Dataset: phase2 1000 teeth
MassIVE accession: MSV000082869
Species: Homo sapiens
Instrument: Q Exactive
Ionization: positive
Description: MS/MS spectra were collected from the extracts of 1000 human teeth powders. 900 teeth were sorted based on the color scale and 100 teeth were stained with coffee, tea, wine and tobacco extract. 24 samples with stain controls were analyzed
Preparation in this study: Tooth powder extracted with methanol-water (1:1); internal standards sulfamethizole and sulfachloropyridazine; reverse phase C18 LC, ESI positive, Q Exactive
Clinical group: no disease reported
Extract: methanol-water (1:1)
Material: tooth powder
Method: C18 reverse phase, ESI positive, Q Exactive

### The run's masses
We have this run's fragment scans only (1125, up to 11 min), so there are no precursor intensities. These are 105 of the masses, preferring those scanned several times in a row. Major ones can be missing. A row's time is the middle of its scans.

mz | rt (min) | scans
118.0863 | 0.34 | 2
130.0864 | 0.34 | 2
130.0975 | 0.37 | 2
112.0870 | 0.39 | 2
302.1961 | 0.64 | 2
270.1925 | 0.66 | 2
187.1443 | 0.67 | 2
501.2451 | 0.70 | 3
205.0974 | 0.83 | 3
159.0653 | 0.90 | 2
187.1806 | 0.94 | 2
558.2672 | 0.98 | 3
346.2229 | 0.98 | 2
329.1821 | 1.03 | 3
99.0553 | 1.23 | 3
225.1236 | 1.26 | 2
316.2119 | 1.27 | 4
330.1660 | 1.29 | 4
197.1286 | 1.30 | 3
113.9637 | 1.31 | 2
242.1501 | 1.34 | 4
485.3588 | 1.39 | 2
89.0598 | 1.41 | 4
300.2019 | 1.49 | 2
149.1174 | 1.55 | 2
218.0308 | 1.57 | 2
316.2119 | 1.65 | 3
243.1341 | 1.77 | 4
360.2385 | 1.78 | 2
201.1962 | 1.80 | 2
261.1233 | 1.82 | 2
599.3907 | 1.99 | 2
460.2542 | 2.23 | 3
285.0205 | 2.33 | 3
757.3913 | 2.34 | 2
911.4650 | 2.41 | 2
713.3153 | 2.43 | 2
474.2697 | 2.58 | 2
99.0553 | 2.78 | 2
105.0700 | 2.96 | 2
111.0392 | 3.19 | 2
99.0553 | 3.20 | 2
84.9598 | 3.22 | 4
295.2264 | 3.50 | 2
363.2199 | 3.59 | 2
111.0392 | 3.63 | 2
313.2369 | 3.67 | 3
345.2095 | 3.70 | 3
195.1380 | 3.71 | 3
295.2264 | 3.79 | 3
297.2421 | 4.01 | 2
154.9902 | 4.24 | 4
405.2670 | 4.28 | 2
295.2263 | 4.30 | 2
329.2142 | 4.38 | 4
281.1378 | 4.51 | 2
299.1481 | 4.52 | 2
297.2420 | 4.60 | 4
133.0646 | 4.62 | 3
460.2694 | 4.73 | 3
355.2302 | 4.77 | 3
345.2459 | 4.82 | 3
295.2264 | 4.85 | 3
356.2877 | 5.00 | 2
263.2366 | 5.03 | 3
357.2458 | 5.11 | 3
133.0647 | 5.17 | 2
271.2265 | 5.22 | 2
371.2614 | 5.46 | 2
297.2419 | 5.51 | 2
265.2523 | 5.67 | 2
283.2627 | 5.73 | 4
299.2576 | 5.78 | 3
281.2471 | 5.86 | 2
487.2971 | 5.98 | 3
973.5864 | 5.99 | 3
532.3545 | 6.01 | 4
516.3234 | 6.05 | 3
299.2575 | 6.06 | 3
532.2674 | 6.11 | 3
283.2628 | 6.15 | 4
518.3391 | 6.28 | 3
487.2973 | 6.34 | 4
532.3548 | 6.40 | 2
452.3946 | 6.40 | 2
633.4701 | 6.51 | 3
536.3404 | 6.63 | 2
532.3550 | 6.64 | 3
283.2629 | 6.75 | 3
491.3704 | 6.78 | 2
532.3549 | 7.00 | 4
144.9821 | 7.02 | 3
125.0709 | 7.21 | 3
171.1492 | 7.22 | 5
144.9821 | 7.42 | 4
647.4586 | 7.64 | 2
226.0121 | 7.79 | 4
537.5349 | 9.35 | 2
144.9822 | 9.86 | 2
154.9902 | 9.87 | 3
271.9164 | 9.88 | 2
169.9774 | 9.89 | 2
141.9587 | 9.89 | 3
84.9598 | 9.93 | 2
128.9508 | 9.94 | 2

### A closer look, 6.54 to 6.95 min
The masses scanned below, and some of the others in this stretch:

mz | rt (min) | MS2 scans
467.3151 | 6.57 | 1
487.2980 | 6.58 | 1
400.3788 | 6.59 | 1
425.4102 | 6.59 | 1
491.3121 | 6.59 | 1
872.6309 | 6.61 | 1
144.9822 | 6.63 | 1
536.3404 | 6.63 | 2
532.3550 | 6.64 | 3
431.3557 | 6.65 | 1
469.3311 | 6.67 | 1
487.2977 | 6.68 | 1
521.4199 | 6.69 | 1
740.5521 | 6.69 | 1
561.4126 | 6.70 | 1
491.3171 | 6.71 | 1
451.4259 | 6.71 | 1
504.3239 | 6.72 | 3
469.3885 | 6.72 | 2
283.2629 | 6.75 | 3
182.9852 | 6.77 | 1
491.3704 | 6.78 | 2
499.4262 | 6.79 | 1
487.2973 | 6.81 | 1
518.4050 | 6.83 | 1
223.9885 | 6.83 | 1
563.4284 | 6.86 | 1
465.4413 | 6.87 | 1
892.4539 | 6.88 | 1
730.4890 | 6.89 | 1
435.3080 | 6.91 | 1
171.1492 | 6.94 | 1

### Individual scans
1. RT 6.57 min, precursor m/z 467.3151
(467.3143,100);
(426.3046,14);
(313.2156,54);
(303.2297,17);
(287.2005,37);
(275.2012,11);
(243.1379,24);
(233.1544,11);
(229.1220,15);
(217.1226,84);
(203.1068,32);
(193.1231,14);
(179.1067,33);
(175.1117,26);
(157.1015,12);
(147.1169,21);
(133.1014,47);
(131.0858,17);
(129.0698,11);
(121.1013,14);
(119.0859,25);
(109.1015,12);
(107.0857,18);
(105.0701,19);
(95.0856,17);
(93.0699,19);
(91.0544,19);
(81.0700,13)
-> Ion formula C30H43O4+; adduct and structure open.
Annotated peaks: 81.0700 = C6H9+; 91.0544 = C7H7+; 93.0699 = C7H9+; 95.0856 = C7H11+; 105.0701 = C8H9+; 107.0857 = C8H11+; 109.1015 = C8H13+; 119.0859 = C9H11+; 121.1013 = C9H13+; 129.0698 = C10H9+; 131.0858 = C10H11+; 133.1014 = C10H13+; 147.1169 = C11H15+; 157.1015 = C12H13+; 175.1117 = C12H15O+; 179.1067 = C11H15O2+; 193.1231 = C12H17O2+; 203.1068 = C13H15O2+; 217.1226 = C14H17O2+; 229.1220 = C15H17O2+; 233.1544 = C15H21O2+; 243.1379 = C16H19O2+; 275.2012 = C18H27O2+; 287.2005 = C19H27O2+; 313.2156 = C21H29O2+; 467.3143 = precursor

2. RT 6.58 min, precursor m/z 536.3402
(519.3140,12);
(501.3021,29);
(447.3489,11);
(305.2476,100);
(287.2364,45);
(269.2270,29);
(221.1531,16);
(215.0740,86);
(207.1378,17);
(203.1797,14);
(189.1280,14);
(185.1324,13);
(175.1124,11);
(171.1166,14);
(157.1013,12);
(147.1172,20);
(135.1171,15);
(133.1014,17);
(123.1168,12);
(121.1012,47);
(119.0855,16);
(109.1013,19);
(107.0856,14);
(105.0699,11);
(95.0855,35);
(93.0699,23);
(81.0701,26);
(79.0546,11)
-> Best ion formula, uncertain: C30H50NO5S+.
Annotated peaks: 79.0546 = C6H7+; 81.0701 = C6H9+; 93.0699 = C7H9+; 95.0855 = C7H11+; 105.0699 = C8H9+; 107.0856 = C8H11+; 109.1013 = C8H13+; 119.0855 = C9H11+; 121.1012 = C9H13+; 123.1168 = C9H15+; 133.1014 = C10H13+; 135.1171 = C10H15+; 147.1172 = C11H15+; 157.1013 = C12H13+; 171.1166 = C13H15+; 175.1124 = C12H15O+; 185.1324 = C14H17+; 189.1280 = C13H17O+; 203.1797 = C15H23+; 207.1378 = C13H19O2+; 215.0740 = C10H15O3S+; 221.1531 = C14H21O2+; 269.2270 = C20H29+; 287.2364 = C20H31O+; 305.2476 = C20H33O2+; 447.3489 = C28H47O4+ (loss of C2H3NOS); 501.3021 = C30H45O4S+ (loss of H2O + NH3); 519.3140 = C30H47O5S+ (loss of NH3)

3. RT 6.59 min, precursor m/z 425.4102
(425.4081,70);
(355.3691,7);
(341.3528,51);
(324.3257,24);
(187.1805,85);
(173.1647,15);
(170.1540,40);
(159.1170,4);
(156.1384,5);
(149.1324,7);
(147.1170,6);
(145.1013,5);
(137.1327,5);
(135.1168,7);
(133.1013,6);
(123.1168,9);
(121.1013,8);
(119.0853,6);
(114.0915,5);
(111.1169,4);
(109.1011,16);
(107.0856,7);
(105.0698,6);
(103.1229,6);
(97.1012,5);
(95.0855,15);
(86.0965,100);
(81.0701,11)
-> Likely formula C26H52N2O2 ([M+H]+, ion C26H53N2O2+). Likely class: Fatty Acyls.
Annotated peaks: 81.0701 = C6H9+; 86.0965 = C5H12N+; 95.0855 = C7H11+; 97.1012 = C7H13+; 103.1229 = C5H15N2+; 105.0698 = C8H9+; 107.0856 = C8H11+; 109.1011 = C8H13+; 111.1169 = C8H15+; 114.0915 = C6H12NO+; 119.0853 = C9H11+; 121.1013 = C9H13+; 123.1168 = C9H15+; 133.1013 = C10H13+; 135.1168 = C10H15+; 137.1327 = C10H17+; 145.1013 = C11H13+; 147.1170 = C11H15+; 149.1324 = C11H17+; 156.1384 = C9H18NO+; 159.1170 = C12H15+; 170.1540 = C10H20NO+; 173.1647 = C9H21N2O+; 187.1805 = C10H23N2O+; 324.3257 = C21H42NO+; 341.3528 = C21H45N2O+ (loss of C5H8O); 355.3691 = C22H47N2O+ (loss of C4H6O); 425.4081 = precursor

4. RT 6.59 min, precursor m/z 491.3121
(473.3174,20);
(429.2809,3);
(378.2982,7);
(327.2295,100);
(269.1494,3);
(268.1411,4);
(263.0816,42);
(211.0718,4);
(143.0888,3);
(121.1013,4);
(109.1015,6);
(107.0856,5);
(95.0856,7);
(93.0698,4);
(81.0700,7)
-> By mass alone: 109.1015 C8H13+, 107.0856 C8H11+, 95.0856 C7H11+, 81.0700 C6H9+.

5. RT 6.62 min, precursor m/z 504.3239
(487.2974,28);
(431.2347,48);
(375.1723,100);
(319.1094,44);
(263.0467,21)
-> [M+NH4]+ of C29H43O4P; best candidate, uncertain: CC(C)(C)c1cc2c(c(C(C)(C)C)c1)OP(=O)(O)Oc1c(cc(C(C)(C)C)cc1C(C)(C)C)C2.
Candidates for C29H43O4P [M+NH4]+, with the chance of each: CC(C)(C)c1cc2c(c(C(C)(C)C)c1)OP(=O)(O)Oc1c(cc(C(C)(C)C)cc1C(C)(C)C)C2: 63%; not listed: 37%
Annotated peaks: 263.0467 = C13H12O4P+; 319.1094 = C17H20O4P+; 375.1723 = C21H28O4P+; 431.2347 = C25H36O4P+ (loss of C4H11N); 487.2974 = C29H44O4P+ (loss of NH3)

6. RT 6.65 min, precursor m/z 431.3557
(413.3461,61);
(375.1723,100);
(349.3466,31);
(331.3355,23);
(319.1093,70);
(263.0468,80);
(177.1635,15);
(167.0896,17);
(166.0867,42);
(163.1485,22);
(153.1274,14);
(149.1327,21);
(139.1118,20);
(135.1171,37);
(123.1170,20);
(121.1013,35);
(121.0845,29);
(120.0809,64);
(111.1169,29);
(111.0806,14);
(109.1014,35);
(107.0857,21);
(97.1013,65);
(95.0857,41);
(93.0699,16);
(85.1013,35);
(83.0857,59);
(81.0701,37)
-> Losses from the precursor: H2O to 413.3461. By mass alone: 166.0867 C9H12NO2+, 163.1485 C12H19+, 153.1274 C10H17O+, 149.1327 C11H17+, 139.1118 C9H15O+, 135.1171 C10H15+, 123.1170 C9H15+, 121.1013 C9H13+, 120.0809 C8H10N+, 111.1169 C8H15+, 111.0806 C7H11O+, 109.1014 C8H13+, 107.0857 C8H11+, 97.1013 C7H13+, 95.0857 C7H11+, 93.0699 C7H9+, 85.1013 C6H13+, 83.0857 C6H11+, 81.0701 C6H9+. Commonly read as 120.0809 (phenylalanine immonium), though other structures fit.

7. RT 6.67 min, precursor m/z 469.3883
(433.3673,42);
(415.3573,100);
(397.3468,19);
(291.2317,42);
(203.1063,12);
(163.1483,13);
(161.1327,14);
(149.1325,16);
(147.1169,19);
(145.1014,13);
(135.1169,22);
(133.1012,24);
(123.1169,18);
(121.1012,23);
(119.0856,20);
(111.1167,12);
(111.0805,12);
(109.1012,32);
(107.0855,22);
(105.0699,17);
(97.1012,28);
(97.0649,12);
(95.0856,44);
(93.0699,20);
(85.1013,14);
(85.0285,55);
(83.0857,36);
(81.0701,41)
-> Best ion formula, uncertain: C28H53O5+. This scan alone may not settle the call.
Annotated peaks: 81.0701 = C6H9+; 83.0857 = C6H11+; 85.0285 = C4H5O2+; 85.1013 = C6H13+; 93.0699 = C7H9+; 95.0856 = C7H11+; 97.0649 = C6H9O+; 97.1012 = C7H13+; 105.0699 = C8H9+; 107.0855 = C8H11+; 109.1012 = C8H13+; 111.0805 = C7H11O+; 111.1167 = C8H15+; 119.0856 = C9H11+; 121.1012 = C9H13+; 123.1169 = C9H15+; 133.1012 = C10H13+; 135.1169 = C10H15+; 145.1014 = C11H13+; 147.1169 = C11H15+; 149.1325 = C11H17+; 161.1327 = C12H17+; 163.1483 = C12H19+; 203.1063 = C13H15O2+; 397.3468 = C28H45O+; 415.3573 = C28H47O2+ (loss of 3 H2O); 433.3673 = C28H49O3+ (loss of 2 H2O)

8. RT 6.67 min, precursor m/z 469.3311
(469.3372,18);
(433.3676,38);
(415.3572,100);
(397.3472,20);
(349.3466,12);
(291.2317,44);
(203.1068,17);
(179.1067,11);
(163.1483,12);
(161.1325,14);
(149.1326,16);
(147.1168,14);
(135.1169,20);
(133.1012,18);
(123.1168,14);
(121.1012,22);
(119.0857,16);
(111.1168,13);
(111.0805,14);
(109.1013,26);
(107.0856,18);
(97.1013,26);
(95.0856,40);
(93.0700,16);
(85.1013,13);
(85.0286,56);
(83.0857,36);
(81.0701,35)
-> Best ion formula, uncertain: C30H45O4+. Another ion of the same compound would help confirm this.
Annotated peaks: 81.0701 = C6H9+; 83.0857 = C6H11+; 85.0286 = C4H5O2+; 85.1013 = C6H13+; 93.0700 = C7H9+; 95.0856 = C7H11+; 97.1013 = C7H13+; 107.0856 = C8H11+; 109.1013 = C8H13+; 111.0805 = C7H11O+; 111.1168 = C8H15+; 119.0857 = C9H11+; 121.1012 = C9H13+; 123.1168 = C9H15+; 133.1012 = C10H13+; 135.1169 = C10H15+; 147.1168 = C11H15+; 149.1326 = C11H17+; 161.1325 = C12H17+; 163.1483 = C12H19+; 179.1067 = C11H15O2+; 203.1068 = C13H15O2+; 291.2317 = C19H31O2+; 397.3472 = C28H45O+ (loss of C2O3); 469.3372 = precursor

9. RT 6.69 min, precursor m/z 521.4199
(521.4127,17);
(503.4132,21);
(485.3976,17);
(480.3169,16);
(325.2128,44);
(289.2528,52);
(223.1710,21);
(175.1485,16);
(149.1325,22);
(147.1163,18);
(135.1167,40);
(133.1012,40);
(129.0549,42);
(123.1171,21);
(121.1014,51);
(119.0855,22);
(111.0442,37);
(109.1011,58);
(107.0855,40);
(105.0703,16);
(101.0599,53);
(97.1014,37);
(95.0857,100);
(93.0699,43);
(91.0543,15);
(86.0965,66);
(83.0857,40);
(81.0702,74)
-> By mass alone: 149.1325 C11H17+, 147.1163 C11H15+, 135.1167 C10H15+, 133.1012 C10H13+, 129.0549 C6H9O3+, 123.1171 C9H15+, 121.1014 C9H13+, 119.0855 C9H11+, 111.0442 C6H7O2+, 109.1011 C8H13+, 107.0855 C8H11+, 105.0703 C8H9+, 101.0599 C5H9O2+, 97.1014 C7H13+, 95.0857 C7H11+, 93.0699 C7H9+, 91.0543 C7H7+, 86.0965 C5H12N+, 83.0857 C6H11+, 81.0702 C6H9+. Commonly read as 91.0543 (benzyl or tropylium), 86.0965 (leucine or isoleucine immonium), though other structures fit.

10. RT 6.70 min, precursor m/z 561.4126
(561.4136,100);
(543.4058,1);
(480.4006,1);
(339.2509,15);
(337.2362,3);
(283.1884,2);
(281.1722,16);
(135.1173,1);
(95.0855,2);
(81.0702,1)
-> Likely formula C32H58O6 ([M+Na]+, ion C32H58NaO6+). Another ion of the same compound would help confirm this.
Annotated peaks: 95.0855 = C7H11+; 281.1722 = C14H26NaO4+; 283.1884 = C14H28NaO4+; 337.2362 = C18H34NaO4+; 339.2509 = C18H36NaO4+; 561.4136 = precursor

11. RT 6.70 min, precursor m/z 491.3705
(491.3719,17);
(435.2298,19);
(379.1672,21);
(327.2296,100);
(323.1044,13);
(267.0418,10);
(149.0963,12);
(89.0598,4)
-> Best ion formula, uncertain: C28H52NaO5+. This scan alone may not settle the call. Some main peaks are unassigned, so the spectrum may be mixed.

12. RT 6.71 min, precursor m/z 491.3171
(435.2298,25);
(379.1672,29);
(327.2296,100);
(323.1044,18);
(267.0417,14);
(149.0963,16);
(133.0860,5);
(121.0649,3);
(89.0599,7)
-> By mass alone: 149.0963 C10H13O+, 133.0860 C6H13O3+, 89.0599 C4H9O2+.

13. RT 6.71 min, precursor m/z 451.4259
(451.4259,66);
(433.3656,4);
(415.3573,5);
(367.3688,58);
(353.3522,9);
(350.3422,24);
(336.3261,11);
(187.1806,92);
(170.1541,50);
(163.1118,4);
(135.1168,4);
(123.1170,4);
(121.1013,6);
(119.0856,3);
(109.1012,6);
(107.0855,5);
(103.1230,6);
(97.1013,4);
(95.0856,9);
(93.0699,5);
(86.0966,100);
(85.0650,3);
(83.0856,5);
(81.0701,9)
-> Likely formula C28H54N2O2 ([M+H]+, ion C28H55N2O2+).
Annotated peaks: 81.0701 = C6H9+; 83.0856 = C6H11+; 86.0966 = C5H12N+; 93.0699 = C7H9+; 95.0856 = C7H11+; 97.1013 = C7H13+; 103.1230 = C5H15N2+; 107.0855 = C8H11+; 109.1012 = C8H13+; 121.1013 = C9H13+; 135.1168 = C10H15+; 163.1118 = C11H15O+; 170.1541 = C10H20NO+; 187.1806 = C10H23N2O+; 336.3261 = C22H42NO+; 350.3422 = C23H44NO+; 353.3522 = C22H45N2O+ (loss of C6H10O); 367.3688 = C23H47N2O+ (loss of C5H8O); 451.4259 = precursor

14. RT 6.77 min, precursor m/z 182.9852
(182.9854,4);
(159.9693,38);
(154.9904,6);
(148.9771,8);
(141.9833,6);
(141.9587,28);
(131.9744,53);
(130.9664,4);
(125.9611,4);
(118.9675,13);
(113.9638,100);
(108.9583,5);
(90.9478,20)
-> Likely inorganic or metal-containing ion.

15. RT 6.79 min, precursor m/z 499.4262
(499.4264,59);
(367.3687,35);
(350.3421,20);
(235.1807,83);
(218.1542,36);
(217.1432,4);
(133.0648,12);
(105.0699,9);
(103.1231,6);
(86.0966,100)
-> Likely formula C32H54N2O2 ([M+H]+, ion C32H55N2O2+).
Candidates for C32H54N2O2 [M+H]+, with the chance of each: CCCCCCCCC=CCCCCCCCC(=O)NCCCCCNC(=O)CCc1ccccc1 (in silico): 19%; not listed: 81%
Annotated peaks: 86.0966 = C5H12N+; 103.1231 = C5H15N2+; 105.0699 = C8H9+; 133.0648 = C9H9O+; 218.1542 = C14H20NO+; 235.1807 = C14H23N2O+; 350.3421 = C23H44NO+; 367.3687 = C23H47N2O+; 499.4264 = precursor

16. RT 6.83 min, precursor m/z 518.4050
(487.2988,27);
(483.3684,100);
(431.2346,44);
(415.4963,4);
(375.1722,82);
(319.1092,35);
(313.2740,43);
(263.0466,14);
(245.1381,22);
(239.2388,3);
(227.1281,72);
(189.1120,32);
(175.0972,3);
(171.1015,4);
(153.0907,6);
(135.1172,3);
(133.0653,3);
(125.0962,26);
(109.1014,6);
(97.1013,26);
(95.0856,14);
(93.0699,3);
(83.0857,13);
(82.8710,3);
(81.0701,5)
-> Losses from the precursor: H2O + NH3 to 483.3684. By mass alone: 125.0962 C8H13O+, 109.1014 C8H13+, 97.1013 C7H13+, 95.0856 C7H11+, 83.0857 C6H11+.

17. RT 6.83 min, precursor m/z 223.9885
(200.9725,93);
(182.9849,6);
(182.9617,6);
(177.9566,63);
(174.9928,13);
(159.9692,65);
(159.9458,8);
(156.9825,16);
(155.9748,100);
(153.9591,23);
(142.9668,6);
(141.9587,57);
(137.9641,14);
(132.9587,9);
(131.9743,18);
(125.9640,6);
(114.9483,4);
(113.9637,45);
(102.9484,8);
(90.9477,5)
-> Likely inorganic or metal-containing ion.

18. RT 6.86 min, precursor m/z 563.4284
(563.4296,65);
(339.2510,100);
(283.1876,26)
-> Best ion formula, uncertain: C32H60NaO6+.
Annotated peaks: 283.1876 = C14H28NaO4+; 339.2510 = C18H36NaO4+; 563.4296 = precursor

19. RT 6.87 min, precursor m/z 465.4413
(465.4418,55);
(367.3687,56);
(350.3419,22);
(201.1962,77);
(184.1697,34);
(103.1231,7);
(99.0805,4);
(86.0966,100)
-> Ion formula C29H57N2O2+; adduct and structure open.
Annotated peaks: 86.0966 = C5H12N+; 103.1231 = C5H15N2+; 184.1697 = C11H22NO+; 201.1962 = C11H25N2O+; 350.3419 = C23H44NO+; 367.3687 = C23H47N2O+ (loss of C6H10O); 465.4418 = precursor

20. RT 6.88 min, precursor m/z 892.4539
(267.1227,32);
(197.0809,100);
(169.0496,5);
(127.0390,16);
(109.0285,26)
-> Likely formula C42H66O19 ([M+NH4]+, ion C42H70NO19+). Likely class: Organooxygen compounds.
Candidates for C42H66O19 [M+NH4]+, with the chance of each: CC(=O)OC1C(OC(=O)C(C)C)C(COC(=O)C(C)C)OC1(COC(=O)C(C)C)OC1OC(COC(=O)C(C)C)C(OC(=O)C(C)C)C(OC(=O)C(C)C)C1OC(=O)C(C)C: 19%; CC(=O)OCC1OC(OC2OC(COC(=O)C(C)C)C(OC(=O)C(C)C)C(OC(=O)C(C)C)C2OC(=O)C(C)C)C(OC(=O)C(C)C)C(OC(=O)C(C)C)C1OC(=O)C(C)C: 5%; CC(=O)OC1C(COC(=O)C(C)C)OC(OC2OC(COC(=O)C(C)C)C(OC(=O)C(C)C)C(OC(=O)C(C)C)C2OC(=O)C(C)C)C(OC(=O)C(C)C)C1OC(=O)C(C)C: 4%; not listed: 72%
Annotated peaks: 109.0285 = C6H5O2+; 127.0390 = C6H7O3+; 169.0496 = C8H9O4+; 197.0809 = C10H13O4+; 267.1227 = C14H19O5+

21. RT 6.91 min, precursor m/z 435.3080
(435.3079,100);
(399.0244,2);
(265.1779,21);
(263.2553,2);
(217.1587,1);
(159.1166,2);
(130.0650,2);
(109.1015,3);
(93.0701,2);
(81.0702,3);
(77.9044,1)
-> Best ion formula, uncertain: C24H44NaO5+. Another ion of the same compound would help confirm this.
Annotated peaks: 81.0702 = C6H9+; 93.0701 = C7H9+; 109.1015 = C8H13+; 159.1166 = C12H15+; 217.1587 = C15H21O+; 265.1779 = C14H26NaO3+; 435.3079 = precursor

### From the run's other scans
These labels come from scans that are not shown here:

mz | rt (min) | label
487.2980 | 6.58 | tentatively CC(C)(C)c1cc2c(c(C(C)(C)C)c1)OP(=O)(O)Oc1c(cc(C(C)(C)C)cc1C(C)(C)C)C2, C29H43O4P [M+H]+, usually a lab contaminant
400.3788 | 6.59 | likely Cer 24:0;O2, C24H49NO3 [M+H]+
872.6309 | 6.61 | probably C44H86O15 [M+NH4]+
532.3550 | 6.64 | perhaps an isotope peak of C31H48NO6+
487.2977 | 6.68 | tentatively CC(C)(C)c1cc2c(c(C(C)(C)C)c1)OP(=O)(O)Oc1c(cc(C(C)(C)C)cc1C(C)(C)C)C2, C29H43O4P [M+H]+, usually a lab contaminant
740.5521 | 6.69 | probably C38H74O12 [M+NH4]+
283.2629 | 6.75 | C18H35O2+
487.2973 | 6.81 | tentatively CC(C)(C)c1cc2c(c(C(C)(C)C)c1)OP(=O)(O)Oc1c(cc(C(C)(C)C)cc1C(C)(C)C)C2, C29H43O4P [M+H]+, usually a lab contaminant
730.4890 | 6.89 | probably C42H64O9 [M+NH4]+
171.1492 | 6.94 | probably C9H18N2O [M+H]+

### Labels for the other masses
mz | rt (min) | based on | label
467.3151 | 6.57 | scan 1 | C30H43O4+
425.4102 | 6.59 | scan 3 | probably C26H52N2O2 [M+H]+
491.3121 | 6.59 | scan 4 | not assigned
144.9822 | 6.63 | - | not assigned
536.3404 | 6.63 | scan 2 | tentatively C30H50NO5S+
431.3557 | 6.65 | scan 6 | not assigned
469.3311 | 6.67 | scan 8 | tentatively C30H45O4+
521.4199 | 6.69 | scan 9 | not assigned
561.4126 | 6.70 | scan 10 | probably C32H58O6 [M+Na]+
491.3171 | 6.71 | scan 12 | not assigned
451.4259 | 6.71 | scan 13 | probably C28H54N2O2 [M+H]+
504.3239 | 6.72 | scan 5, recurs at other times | tentatively CC(C)(C)c1cc2c(c(C(C)(C)C)c1)OP(=O)(O)Oc1c(cc(C(C)(C)C)cc1C(C)(C)C)C2, C29H43O4P [M+NH4]+, usually a lab contaminant (perhaps background, or a peak's tail)
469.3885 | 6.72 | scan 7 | tentatively C28H53O5+
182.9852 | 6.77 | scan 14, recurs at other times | probably an inorganic or metal-containing ion (perhaps background, or a peak's tail)
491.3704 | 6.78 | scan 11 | tentatively C28H52NaO5+ (the spectrum may be mixed)
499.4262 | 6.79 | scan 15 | probably C32H54N2O2 [M+H]+
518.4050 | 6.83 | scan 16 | not assigned
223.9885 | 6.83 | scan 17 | probably an inorganic or metal-containing ion
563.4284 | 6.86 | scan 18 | tentatively C32H60NaO6+
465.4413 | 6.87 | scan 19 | C29H57N2O2+
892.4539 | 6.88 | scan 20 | probably C42H66O19 [M+NH4]+
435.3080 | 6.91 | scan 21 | tentatively C24H44NaO5+